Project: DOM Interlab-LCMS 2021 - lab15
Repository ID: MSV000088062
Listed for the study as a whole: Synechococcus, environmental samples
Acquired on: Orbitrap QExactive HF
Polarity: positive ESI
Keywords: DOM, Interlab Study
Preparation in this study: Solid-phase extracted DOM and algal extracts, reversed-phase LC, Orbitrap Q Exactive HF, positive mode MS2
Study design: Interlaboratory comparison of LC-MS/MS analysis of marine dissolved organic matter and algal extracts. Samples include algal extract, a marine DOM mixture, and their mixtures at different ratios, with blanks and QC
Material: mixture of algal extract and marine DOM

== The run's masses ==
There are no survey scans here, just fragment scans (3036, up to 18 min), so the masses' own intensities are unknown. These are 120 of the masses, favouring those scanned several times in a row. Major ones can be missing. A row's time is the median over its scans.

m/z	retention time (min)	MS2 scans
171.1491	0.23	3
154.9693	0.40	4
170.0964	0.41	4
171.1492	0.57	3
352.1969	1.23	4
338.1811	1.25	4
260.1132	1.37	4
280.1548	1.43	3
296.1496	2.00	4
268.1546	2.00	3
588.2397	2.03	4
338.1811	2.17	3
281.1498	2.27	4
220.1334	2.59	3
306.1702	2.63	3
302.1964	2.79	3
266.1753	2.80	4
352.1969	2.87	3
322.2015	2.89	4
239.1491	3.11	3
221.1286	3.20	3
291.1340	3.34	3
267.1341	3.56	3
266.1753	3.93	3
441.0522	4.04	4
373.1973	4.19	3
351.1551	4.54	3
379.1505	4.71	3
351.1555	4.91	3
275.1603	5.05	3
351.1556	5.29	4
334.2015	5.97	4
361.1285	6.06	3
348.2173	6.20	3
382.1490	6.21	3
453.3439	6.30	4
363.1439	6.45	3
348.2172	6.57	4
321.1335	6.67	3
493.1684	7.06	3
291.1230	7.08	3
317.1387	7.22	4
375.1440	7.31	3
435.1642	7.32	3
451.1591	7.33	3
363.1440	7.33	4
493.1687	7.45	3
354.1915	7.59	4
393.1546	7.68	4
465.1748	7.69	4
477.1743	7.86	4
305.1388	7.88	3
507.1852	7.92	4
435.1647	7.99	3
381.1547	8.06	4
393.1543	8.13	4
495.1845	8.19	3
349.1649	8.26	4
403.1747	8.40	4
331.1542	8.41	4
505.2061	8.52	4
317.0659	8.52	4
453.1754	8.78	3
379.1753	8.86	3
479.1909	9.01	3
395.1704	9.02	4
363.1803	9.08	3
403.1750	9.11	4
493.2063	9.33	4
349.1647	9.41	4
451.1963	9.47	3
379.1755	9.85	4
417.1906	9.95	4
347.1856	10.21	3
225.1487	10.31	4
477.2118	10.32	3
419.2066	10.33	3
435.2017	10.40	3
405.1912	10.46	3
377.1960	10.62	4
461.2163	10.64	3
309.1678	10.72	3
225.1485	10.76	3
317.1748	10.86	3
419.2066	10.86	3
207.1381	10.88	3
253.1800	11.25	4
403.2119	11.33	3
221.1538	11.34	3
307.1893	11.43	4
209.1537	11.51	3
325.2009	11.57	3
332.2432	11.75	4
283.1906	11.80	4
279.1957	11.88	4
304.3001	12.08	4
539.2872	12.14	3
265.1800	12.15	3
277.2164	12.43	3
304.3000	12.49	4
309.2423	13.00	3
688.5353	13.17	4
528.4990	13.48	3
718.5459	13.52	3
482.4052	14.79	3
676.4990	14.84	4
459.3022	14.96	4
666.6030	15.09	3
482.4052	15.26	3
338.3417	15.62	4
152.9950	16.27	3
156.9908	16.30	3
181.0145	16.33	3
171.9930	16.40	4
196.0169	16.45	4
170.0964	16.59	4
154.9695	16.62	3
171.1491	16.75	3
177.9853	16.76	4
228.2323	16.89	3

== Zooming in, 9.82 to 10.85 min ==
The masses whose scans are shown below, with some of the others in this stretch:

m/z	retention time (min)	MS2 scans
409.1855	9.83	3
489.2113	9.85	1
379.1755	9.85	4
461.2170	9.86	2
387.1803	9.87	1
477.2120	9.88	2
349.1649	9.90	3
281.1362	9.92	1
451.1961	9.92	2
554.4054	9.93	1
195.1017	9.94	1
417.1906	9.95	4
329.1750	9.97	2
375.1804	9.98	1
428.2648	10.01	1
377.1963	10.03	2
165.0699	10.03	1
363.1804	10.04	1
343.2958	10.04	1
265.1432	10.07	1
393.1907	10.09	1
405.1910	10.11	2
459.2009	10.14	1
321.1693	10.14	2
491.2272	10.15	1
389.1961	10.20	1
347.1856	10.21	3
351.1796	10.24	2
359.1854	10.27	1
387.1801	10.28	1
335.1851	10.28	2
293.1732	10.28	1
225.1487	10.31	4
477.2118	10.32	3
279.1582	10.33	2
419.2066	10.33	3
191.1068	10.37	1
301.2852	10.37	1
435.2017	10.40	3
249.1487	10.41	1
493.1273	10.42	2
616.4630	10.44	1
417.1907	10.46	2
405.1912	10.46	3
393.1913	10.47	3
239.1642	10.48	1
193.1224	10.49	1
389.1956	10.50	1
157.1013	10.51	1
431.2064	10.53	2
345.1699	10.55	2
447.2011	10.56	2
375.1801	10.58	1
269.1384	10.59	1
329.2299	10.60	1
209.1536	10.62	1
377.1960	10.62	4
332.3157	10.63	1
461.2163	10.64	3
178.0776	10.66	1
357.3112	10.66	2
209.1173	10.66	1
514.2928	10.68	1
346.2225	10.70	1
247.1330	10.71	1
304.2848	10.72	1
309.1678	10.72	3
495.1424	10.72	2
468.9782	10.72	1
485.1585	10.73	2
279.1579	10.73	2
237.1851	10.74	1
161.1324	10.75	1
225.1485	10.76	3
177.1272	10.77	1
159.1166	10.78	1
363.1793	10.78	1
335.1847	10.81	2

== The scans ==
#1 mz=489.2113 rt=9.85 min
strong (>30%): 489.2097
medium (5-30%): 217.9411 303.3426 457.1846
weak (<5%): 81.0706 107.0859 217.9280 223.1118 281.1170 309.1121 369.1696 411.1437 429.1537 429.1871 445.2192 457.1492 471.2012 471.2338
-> Losses from the precursor: H2O to 471.2012. Small ions: 107.0859 C8H11+, 81.0706 C6H9+.

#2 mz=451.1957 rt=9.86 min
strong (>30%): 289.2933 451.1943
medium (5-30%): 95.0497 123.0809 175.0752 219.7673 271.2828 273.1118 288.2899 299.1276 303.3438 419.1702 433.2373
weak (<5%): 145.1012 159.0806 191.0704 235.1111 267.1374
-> Losses from the precursor: CH4O to 419.1702. Small ions: 145.1012 C11H13+, 123.0809 C8H11O+, 95.0497 C6H7O+.

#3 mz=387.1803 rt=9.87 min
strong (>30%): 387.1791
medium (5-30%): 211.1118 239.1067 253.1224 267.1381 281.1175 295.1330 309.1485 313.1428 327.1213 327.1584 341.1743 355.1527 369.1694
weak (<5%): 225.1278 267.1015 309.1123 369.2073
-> Ion formula C22H27O6+; adduct and structure open. (p = 0.97).
Peak formulas, by exact mass: 211.1118 C15H15O+ loss of C7H12O5 | 225.1278 C16H17O+ loss of C6H10O5 | 239.1067 C16H15O2+ loss of C6H12O4 | 253.1224 C17H17O2+ loss of C5H10O4 | 267.1015 C17H15O3+ loss of C5H12O3 | 267.1381 C18H19O2+ loss of C4H8O4 | 281.1175 C18H17O3+ loss of C4H10O3 | 295.1330 C19H19O3+ loss of C3H8O3 | 309.1123 C19H17O4+ | 309.1485 C20H21O3+ loss of C2H6O3 | 369.1694 C22H25O5+ loss of H2O | 387.1791 precursor

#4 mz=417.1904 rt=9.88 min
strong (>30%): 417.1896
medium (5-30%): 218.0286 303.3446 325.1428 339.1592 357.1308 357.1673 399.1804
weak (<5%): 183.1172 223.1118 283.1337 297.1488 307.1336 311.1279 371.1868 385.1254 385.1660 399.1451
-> Ion formula C23H29O7+; adduct and structure open. (p = 0.97).
Peak formulas, by exact mass: 183.1172 C14H15+ | 223.1118 C16H15O+ loss of C7H14O6 | 283.1337 C18H19O3+ loss of C5H10O4 | 297.1488 C19H21O3+ loss of C4H8O4 | 307.1336 C20H19O3+ | 311.1279 C19H19O4+ loss of C4H10O3 | 339.1592 C21H23O4+ loss of C2H6O3 | 371.1868 C22H27O5+ loss of CH2O2 | 385.1660 C22H25O6+ loss of CH4O | 399.1804 C23H27O6+ loss of H2O | 417.1896 precursor

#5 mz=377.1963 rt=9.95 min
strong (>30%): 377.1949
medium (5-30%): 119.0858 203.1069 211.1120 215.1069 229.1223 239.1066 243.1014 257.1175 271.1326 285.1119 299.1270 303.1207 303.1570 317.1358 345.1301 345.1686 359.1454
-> C21H29O6+; most likely C21H28O6 as [M+H]+. No structure assigned. (p = 0.83).
Peak formulas, by exact mass: 119.0858 C9H11+ | 203.1069 C13H15O2+ loss of C8H14O4 | 211.1120 C15H15O+ loss of C6H14O5 | 215.1069 C14H15O2+ loss of C7H14O4 | 229.1223 C15H17O2+ loss of C6H12O4 | 243.1014 C15H15O3+ loss of C6H14O3 | 257.1175 C16H17O3+ loss of C5H12O3 | 271.1326 C17H19O3+ loss of C4H10O3 | 377.1949 precursor

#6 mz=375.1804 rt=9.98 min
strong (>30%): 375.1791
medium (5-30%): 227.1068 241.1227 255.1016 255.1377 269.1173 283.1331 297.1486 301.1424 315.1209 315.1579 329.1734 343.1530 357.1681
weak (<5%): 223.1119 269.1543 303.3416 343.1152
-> C21H27O6+; most likely C21H26O6 as [M+H]+. No structure assigned. (p = 0.72).
Peak formulas, by exact mass: 223.1119 C16H15O+ loss of C5H12O5 | 227.1068 C15H15O2+ loss of C6H12O4 | 241.1227 C16H17O2+ loss of C5H10O4 | 255.1016 C16H15O3+ loss of C5H12O3 | 255.1377 C17H19O2+ loss of C4H8O4 | 269.1173 C17H17O3+ loss of C4H10O3 | 269.1543 C18H21O2+ loss of C3H6O4 | 283.1331 C18H19O3+ loss of C3H8O3 | 297.1486 C19H21O3+ loss of C2H6O3 | 375.1791 precursor

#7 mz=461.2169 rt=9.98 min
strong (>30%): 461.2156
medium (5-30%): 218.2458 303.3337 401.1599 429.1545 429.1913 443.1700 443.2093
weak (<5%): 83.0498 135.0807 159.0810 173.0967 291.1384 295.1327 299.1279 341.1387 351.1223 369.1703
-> Ion formula probably C25H33O8+. (p = 0.88).
Peak formulas, by exact mass: 83.0498 C5H7O+ | 135.0807 C9H11O+ | 159.0810 C11H11O+ | 173.0967 C12H13O+ | 295.1327 C19H19O3+ loss of C6H14O5 | 299.1279 C18H19O4+ loss of C7H14O4 | 341.1387 C20H21O5+ loss of C5H12O3 | 369.1703 C22H25O5+ loss of C3H8O3 | 401.1599 C22H25O7+ loss of C3H8O | 429.1913 C24H29O7+ loss of CH4O | 461.2156 precursor

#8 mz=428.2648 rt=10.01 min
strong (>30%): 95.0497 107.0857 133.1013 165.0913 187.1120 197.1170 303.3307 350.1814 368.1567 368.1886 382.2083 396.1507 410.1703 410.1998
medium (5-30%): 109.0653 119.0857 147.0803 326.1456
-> Ion formula probably C22H38NO7+. (p = 0.75).
Peak formulas, by exact mass: 95.0497 C6H7O+ | 107.0857 C8H11+ | 109.0653 C7H9O+ | 119.0857 C9H11+ | 133.1013 C10H13+ | 147.0803 C10H11O+ | 165.0913 C10H13O2+ | 187.1120 C13H15O+ | 197.1170 C11H17O3+

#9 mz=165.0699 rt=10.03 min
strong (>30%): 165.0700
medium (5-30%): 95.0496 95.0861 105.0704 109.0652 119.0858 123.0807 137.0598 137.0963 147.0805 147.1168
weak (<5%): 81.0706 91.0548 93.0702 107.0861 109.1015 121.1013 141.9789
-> Small ions: 91.0548 C7H7+. Often a marker: 91.0548 (benzyl or tropylium); isomers are possible.

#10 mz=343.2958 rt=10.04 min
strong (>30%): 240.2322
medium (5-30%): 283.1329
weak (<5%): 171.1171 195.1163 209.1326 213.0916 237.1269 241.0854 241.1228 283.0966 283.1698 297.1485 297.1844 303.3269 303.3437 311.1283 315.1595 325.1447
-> Ion formula probably C19H39N2O3+. A better scan would help confirm this. (p = 0.83).
Peak formulas, by exact mass: 240.2322 C15H30NO+ loss of C4H9NO2

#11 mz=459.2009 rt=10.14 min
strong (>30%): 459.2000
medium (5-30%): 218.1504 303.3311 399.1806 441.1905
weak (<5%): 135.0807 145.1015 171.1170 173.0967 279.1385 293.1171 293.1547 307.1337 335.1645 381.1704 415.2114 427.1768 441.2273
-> Ion formula probably C25H31O8+. (p = 0.57).
Possible structures for C25H30O8 [M+H]+ (probability): C=Cc1occc1C1CC2(C)C(CCC3(C)C(C(=O)OC)CC(OC(C)=O)C(=O)C32)C(=O)O1: 0.13 | not listed: 0.87
Peak formulas, by exact mass: 135.0807 C9H11O+ | 145.1015 C11H13+ | 171.1170 C13H15+ | 173.0967 C12H13O+ | 279.1385 C19H19O2+ loss of C6H12O6 | 293.1171 C19H17O3+ loss of C6H14O5 | 293.1547 C20H21O2+ loss of C5H10O6 | 307.1337 C20H19O3+ loss of C5H12O5 | 335.1645 C22H23O3+ loss of C3H8O5 | 381.1704 C23H25O5+ loss of C2H6O3 | 399.1806 C23H27O6+ loss of C2H4O2 | 415.2114 C24H31O6+ loss of CO2 | 427.1768 C24H27O7+ loss of CH4O | 441.1905 C25H29O7+ loss of H2O | 459.2000 precursor

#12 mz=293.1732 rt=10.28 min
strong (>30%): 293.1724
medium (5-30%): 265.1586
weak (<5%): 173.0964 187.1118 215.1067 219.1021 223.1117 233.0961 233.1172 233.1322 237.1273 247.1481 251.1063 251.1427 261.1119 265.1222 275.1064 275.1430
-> Not annotated.

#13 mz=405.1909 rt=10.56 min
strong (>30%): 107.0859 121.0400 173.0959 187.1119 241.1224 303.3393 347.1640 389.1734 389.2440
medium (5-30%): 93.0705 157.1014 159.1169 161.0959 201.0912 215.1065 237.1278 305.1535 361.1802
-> C22H29O7+; most likely C22H28O7 as [M+H]+. No structure assigned. (p = 0.76).
Possible structures for C22H28O7 [M+H]+ (probability): Eupacunin, C=C1C(=O)OC2C=C(C)C(OC(C)=O)CC(O)C(C)=CC(OC(=O)C(C)=CC)C12: 0.10 | not listed: 0.90
Peak formulas, by exact mass: 93.0705 C7H9+ | 107.0859 C8H11+ | 157.1014 C12H13+ | 159.1169 C12H15+ | 161.0959 C11H13O+ | 173.0959 C12H13O+ | 187.1119 C13H15O+ | 201.0912 C13H13O2+ | 215.1065 C14H15O2+ loss of C8H14O5 | 237.1278 C17H17O+ loss of C5H12O6 | 241.1224 C16H17O2+ loss of C6H12O5 | 305.1535 C21H21O2+

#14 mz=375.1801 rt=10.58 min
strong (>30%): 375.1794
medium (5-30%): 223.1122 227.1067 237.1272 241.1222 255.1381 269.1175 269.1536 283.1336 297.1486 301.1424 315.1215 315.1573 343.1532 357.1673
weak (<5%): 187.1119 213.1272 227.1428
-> C21H27O6+; most likely C21H26O6 as [M+H]+. No structure assigned. (p = 0.70).
Peak formulas, by exact mass: 187.1119 C13H15O+ loss of C8H12O5 | 213.1272 C15H17O+ loss of C6H10O5 | 223.1122 C16H15O+ loss of C5H12O5 | 227.1067 C15H15O2+ loss of C6H12O4 | 227.1428 C16H19O+ loss of C5H8O5 | 237.1272 C17H17O+ loss of C4H10O5 | 241.1222 C16H17O2+ loss of C5H10O4 | 255.1381 C17H19O2+ loss of C4H8O4 | 269.1175 C17H17O3+ loss of C4H10O3 | 269.1536 C18H21O2+ loss of C3H6O4 | 283.1336 C18H19O3+ loss of C3H8O3 | 297.1486 C19H21O3+ loss of C2H6O3 | 375.1794 precursor

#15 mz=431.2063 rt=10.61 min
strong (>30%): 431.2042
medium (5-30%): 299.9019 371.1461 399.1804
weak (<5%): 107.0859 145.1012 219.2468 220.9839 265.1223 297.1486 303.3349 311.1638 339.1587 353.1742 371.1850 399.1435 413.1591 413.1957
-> Losses from the precursor: H2O to 413.1957, CH4O to 399.1804, C2H4O2 to 371.1850. Small ions: 145.1012 C11H13+, 107.0859 C8H11+.

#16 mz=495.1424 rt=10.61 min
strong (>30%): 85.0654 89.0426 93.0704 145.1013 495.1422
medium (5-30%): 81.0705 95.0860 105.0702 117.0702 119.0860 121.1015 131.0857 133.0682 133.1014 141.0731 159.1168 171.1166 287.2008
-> Small ions: 159.1168 C12H15+, 145.1013 C11H13+, 133.1014 C10H13+, 131.0857 C10H11+, 121.1015 C9H13+, 119.0860 C9H11+, 117.0702 C9H9+, 105.0702 C8H9+, 95.0860 C7H11+, 93.0704 C7H9+, 85.0654 C5H9O+, 81.0705 C6H9+.

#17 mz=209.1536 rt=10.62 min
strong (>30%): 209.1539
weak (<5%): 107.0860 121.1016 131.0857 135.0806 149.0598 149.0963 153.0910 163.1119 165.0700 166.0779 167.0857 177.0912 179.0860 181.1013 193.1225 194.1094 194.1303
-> Ion formula probably C13H21O2+.

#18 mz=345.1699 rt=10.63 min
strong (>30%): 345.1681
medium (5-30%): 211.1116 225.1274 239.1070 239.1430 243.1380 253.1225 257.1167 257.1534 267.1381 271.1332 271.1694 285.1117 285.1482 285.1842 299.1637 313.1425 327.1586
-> Losses from the precursor: C2H4O2 to 285.1482, C2H2O3 to 271.1694.

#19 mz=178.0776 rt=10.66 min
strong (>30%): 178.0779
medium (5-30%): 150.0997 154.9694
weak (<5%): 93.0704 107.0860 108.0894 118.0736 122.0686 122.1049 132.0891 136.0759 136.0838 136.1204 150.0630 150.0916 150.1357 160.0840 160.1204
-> No confident match or formula.

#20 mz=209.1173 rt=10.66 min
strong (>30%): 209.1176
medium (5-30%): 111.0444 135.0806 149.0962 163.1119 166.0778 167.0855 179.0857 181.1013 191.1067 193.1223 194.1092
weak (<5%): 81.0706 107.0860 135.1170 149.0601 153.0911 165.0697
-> Ion formula C12H17O3+; adduct and structure open.

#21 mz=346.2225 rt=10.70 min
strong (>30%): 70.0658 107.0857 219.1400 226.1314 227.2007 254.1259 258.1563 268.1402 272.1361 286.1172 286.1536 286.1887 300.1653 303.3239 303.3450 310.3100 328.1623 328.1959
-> Small ions: 107.0857 C8H11+, 70.0658 C4H8N+. Often a marker: 70.0658 (proline immonium); isomers are possible.

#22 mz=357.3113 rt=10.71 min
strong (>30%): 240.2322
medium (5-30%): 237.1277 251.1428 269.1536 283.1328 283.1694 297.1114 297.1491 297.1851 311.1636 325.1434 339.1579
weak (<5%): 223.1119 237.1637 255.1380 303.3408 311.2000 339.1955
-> C20H41N2O3+; most likely C20H40N2O3 as [M+H]+. No structure assigned. (p = 0.84).
Peak formulas, by exact mass: 240.2322 C15H30NO+ loss of C5H11NO2

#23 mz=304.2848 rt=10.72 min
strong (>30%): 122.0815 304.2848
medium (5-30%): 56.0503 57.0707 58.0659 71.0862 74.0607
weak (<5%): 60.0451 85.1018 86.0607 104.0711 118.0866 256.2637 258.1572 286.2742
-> Ion formula C17H38NO3+; adduct and structure open. (p = 0.96).
Peak formulas, by exact mass: 56.0503 C3H6N+ | 57.0707 C4H9+ | 58.0659 C3H8N+ | 60.0451 C2H6NO+ | 71.0862 C5H11+ | 74.0607 C3H8NO+ | 85.1018 C6H13+ | 86.0607 C4H8NO+ | 118.0866 C5H12NO2+ loss of C12H26O | 122.0815 C4H12NO3+ loss of C13H26 | 256.2637 C16H34NO+ loss of CH4O2 | 304.2848 precursor

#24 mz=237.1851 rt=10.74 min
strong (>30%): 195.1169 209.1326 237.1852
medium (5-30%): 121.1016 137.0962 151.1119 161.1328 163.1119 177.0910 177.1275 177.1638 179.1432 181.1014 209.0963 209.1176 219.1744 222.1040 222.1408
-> C15H25O2+; most likely C15H24O2 as [M+H]+. No structure assigned.

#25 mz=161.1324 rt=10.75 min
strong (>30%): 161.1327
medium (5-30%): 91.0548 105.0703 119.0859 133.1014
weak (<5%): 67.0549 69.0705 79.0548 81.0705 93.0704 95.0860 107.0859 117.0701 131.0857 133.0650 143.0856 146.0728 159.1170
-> Ion formula C12H17+; adduct and structure open. (p = 0.99).
Peak formulas, by exact mass: 67.0549 C5H7+ loss of C7H10 | 69.0705 C5H9+ loss of C7H8 | 79.0548 C6H7+ loss of C6H10 | 81.0705 C6H9+ loss of C6H8 | 91.0548 C7H7+ loss of C5H10 | 93.0704 C7H9+ loss of C5H8 | 95.0860 C7H11+ loss of C5H6 | 105.0703 C8H9+ loss of C4H8 | 119.0859 C9H11+ loss of C3H6 | 133.1014 C10H13+ loss of C2H4 | 161.1327 precursor

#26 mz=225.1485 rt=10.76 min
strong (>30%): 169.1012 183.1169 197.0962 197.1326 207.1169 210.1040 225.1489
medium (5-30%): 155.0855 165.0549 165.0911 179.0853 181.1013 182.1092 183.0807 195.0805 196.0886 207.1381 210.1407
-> C13H21O3+; most likely C13H20O3 as [M+H]+. No structure assigned.

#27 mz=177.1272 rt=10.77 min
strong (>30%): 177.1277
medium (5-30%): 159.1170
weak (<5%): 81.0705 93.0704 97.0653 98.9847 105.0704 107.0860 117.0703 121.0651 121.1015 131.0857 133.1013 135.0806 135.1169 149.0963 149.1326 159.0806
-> Ion formula C12H17O+; adduct and structure open. (p = 1.00).
Peak formulas, by exact mass: 81.0705 C6H9+ loss of C6H8O | 93.0704 C7H9+ loss of C5H8O | 97.0653 C6H9O+ loss of C6H8 | 105.0704 C8H9+ loss of C4H8O | 107.0860 C8H11+ loss of C4H6O | 117.0703 C9H9+ loss of C3H8O | 121.0651 C8H9O+ loss of C4H8 | 121.1015 C9H13+ loss of C3H4O | 131.0857 C10H11+ loss of C2H6O | 133.1013 C10H13+ loss of C2H4O | 135.0806 C9H11O+ loss of C3H6 | 135.1169 C10H15+ loss of C2H2O | 149.0963 C10H13O+ loss of C2H4 | 149.1326 C11H17+ loss of CO | 159.1170 C12H15+ loss of H2O | 177.1277 precursor

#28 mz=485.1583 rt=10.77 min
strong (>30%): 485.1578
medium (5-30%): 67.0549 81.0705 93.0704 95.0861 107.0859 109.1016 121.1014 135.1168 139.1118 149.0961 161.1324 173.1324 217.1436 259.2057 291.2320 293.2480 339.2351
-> Small ions: 173.1324 C13H17+, 161.1324 C12H17+, 149.0961 C10H13O+, 139.1118 C9H15O+, 135.1168 C10H15+, 121.1014 C9H13+, 109.1016 C8H13+, 107.0859 C8H11+, 95.0861 C7H11+, 93.0704 C7H9+, 81.0705 C6H9+, 67.0549 C5H7+.

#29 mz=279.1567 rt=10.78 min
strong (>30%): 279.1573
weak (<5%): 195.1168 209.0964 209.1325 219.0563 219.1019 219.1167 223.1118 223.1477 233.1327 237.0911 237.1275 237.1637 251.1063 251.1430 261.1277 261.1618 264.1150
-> Ion formula probably C14H24NaO4+. The call may need more than this one scan.

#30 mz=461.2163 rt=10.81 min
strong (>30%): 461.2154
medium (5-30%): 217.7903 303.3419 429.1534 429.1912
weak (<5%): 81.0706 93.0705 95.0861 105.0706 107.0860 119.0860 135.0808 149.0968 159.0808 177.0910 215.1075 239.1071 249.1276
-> Ion formula probably C25H33O8+. A better scan would help confirm this. (p = 0.85).
Peak formulas, by exact mass: 81.0706 C6H9+ | 93.0705 C7H9+ | 95.0861 C7H11+ | 105.0706 C8H9+ | 107.0860 C8H11+ | 119.0860 C9H11+ | 135.0808 C9H11O+ | 149.0968 C10H13O+ | 159.0808 C11H11O+ | 177.0910 C11H13O2+ | 215.1075 C14H15O2+ | 239.1071 C16H15O2+ | 249.1276 C18H17O+ | 429.1912 C24H29O7+ loss of CH4O | 461.2154 precursor

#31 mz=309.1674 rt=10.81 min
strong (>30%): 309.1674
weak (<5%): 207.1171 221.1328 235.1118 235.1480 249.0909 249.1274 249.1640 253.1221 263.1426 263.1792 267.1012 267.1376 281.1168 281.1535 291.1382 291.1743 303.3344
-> Reads as calcium adduct ion (CaC15H29N2S+). (p = 0.59)

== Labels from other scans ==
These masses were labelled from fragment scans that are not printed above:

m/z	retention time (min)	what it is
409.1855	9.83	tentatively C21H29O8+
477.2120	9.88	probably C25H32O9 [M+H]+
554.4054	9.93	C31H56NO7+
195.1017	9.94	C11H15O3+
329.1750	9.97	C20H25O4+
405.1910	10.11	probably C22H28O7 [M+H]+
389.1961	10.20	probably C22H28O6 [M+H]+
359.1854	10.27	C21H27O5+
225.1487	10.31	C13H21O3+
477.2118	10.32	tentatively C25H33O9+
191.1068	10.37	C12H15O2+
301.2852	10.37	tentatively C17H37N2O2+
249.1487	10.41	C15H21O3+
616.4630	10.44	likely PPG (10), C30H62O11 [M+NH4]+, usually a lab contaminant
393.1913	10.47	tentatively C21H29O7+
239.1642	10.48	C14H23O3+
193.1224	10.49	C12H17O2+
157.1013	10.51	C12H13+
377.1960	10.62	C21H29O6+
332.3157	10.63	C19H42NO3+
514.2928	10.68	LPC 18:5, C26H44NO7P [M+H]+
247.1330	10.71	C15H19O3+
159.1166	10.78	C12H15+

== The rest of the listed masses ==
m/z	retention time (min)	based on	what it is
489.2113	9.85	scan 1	no label
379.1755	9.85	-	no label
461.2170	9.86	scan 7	tentatively C25H33O8+
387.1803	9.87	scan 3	C22H27O6+
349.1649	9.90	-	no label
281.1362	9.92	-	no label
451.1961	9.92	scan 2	no label
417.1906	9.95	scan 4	C23H29O7+
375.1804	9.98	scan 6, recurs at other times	probably C21H26O6 [M+H]+ (perhaps background, or a peak's tail)
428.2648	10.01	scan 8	tentatively C22H38NO7+
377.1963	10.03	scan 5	probably C21H28O6 [M+H]+
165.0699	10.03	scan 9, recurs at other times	no label (perhaps background, or a peak's tail)
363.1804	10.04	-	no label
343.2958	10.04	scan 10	tentatively C19H39N2O3+
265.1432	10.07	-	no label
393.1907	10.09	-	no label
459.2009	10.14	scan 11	tentatively C25H31O8+
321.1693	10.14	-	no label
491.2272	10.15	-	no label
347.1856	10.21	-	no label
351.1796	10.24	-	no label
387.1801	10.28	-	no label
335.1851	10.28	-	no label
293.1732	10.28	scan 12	no label
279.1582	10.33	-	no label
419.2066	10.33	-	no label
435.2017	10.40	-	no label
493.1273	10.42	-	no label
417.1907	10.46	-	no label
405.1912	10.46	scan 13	probably C22H28O7 [M+H]+
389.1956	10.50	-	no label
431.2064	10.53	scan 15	no label
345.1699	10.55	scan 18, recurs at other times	no label (perhaps background, or a peak's tail)
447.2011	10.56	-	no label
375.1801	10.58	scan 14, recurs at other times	probably C21H26O6 [M+H]+ (perhaps background, or a peak's tail)
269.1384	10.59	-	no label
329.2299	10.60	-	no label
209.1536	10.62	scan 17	tentatively C13H21O2+
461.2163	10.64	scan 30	tentatively C25H33O8+
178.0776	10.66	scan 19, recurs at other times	no label (perhaps background, or a peak's tail)
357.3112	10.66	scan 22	probably C20H40N2O3 [M+H]+
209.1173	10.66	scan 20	probably C12H17O3+
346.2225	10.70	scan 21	no label
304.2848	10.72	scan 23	C17H38NO3+
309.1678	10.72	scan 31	probably a calcium adduct ion
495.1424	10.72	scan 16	no label
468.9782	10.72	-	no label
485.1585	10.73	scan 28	no label
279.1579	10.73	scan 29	tentatively C14H24NaO4+
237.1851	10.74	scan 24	probably C15H24O2 [M+H]+
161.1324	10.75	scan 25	C12H17+
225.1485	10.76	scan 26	probably C13H20O3 [M+H]+
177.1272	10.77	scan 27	C12H17O+
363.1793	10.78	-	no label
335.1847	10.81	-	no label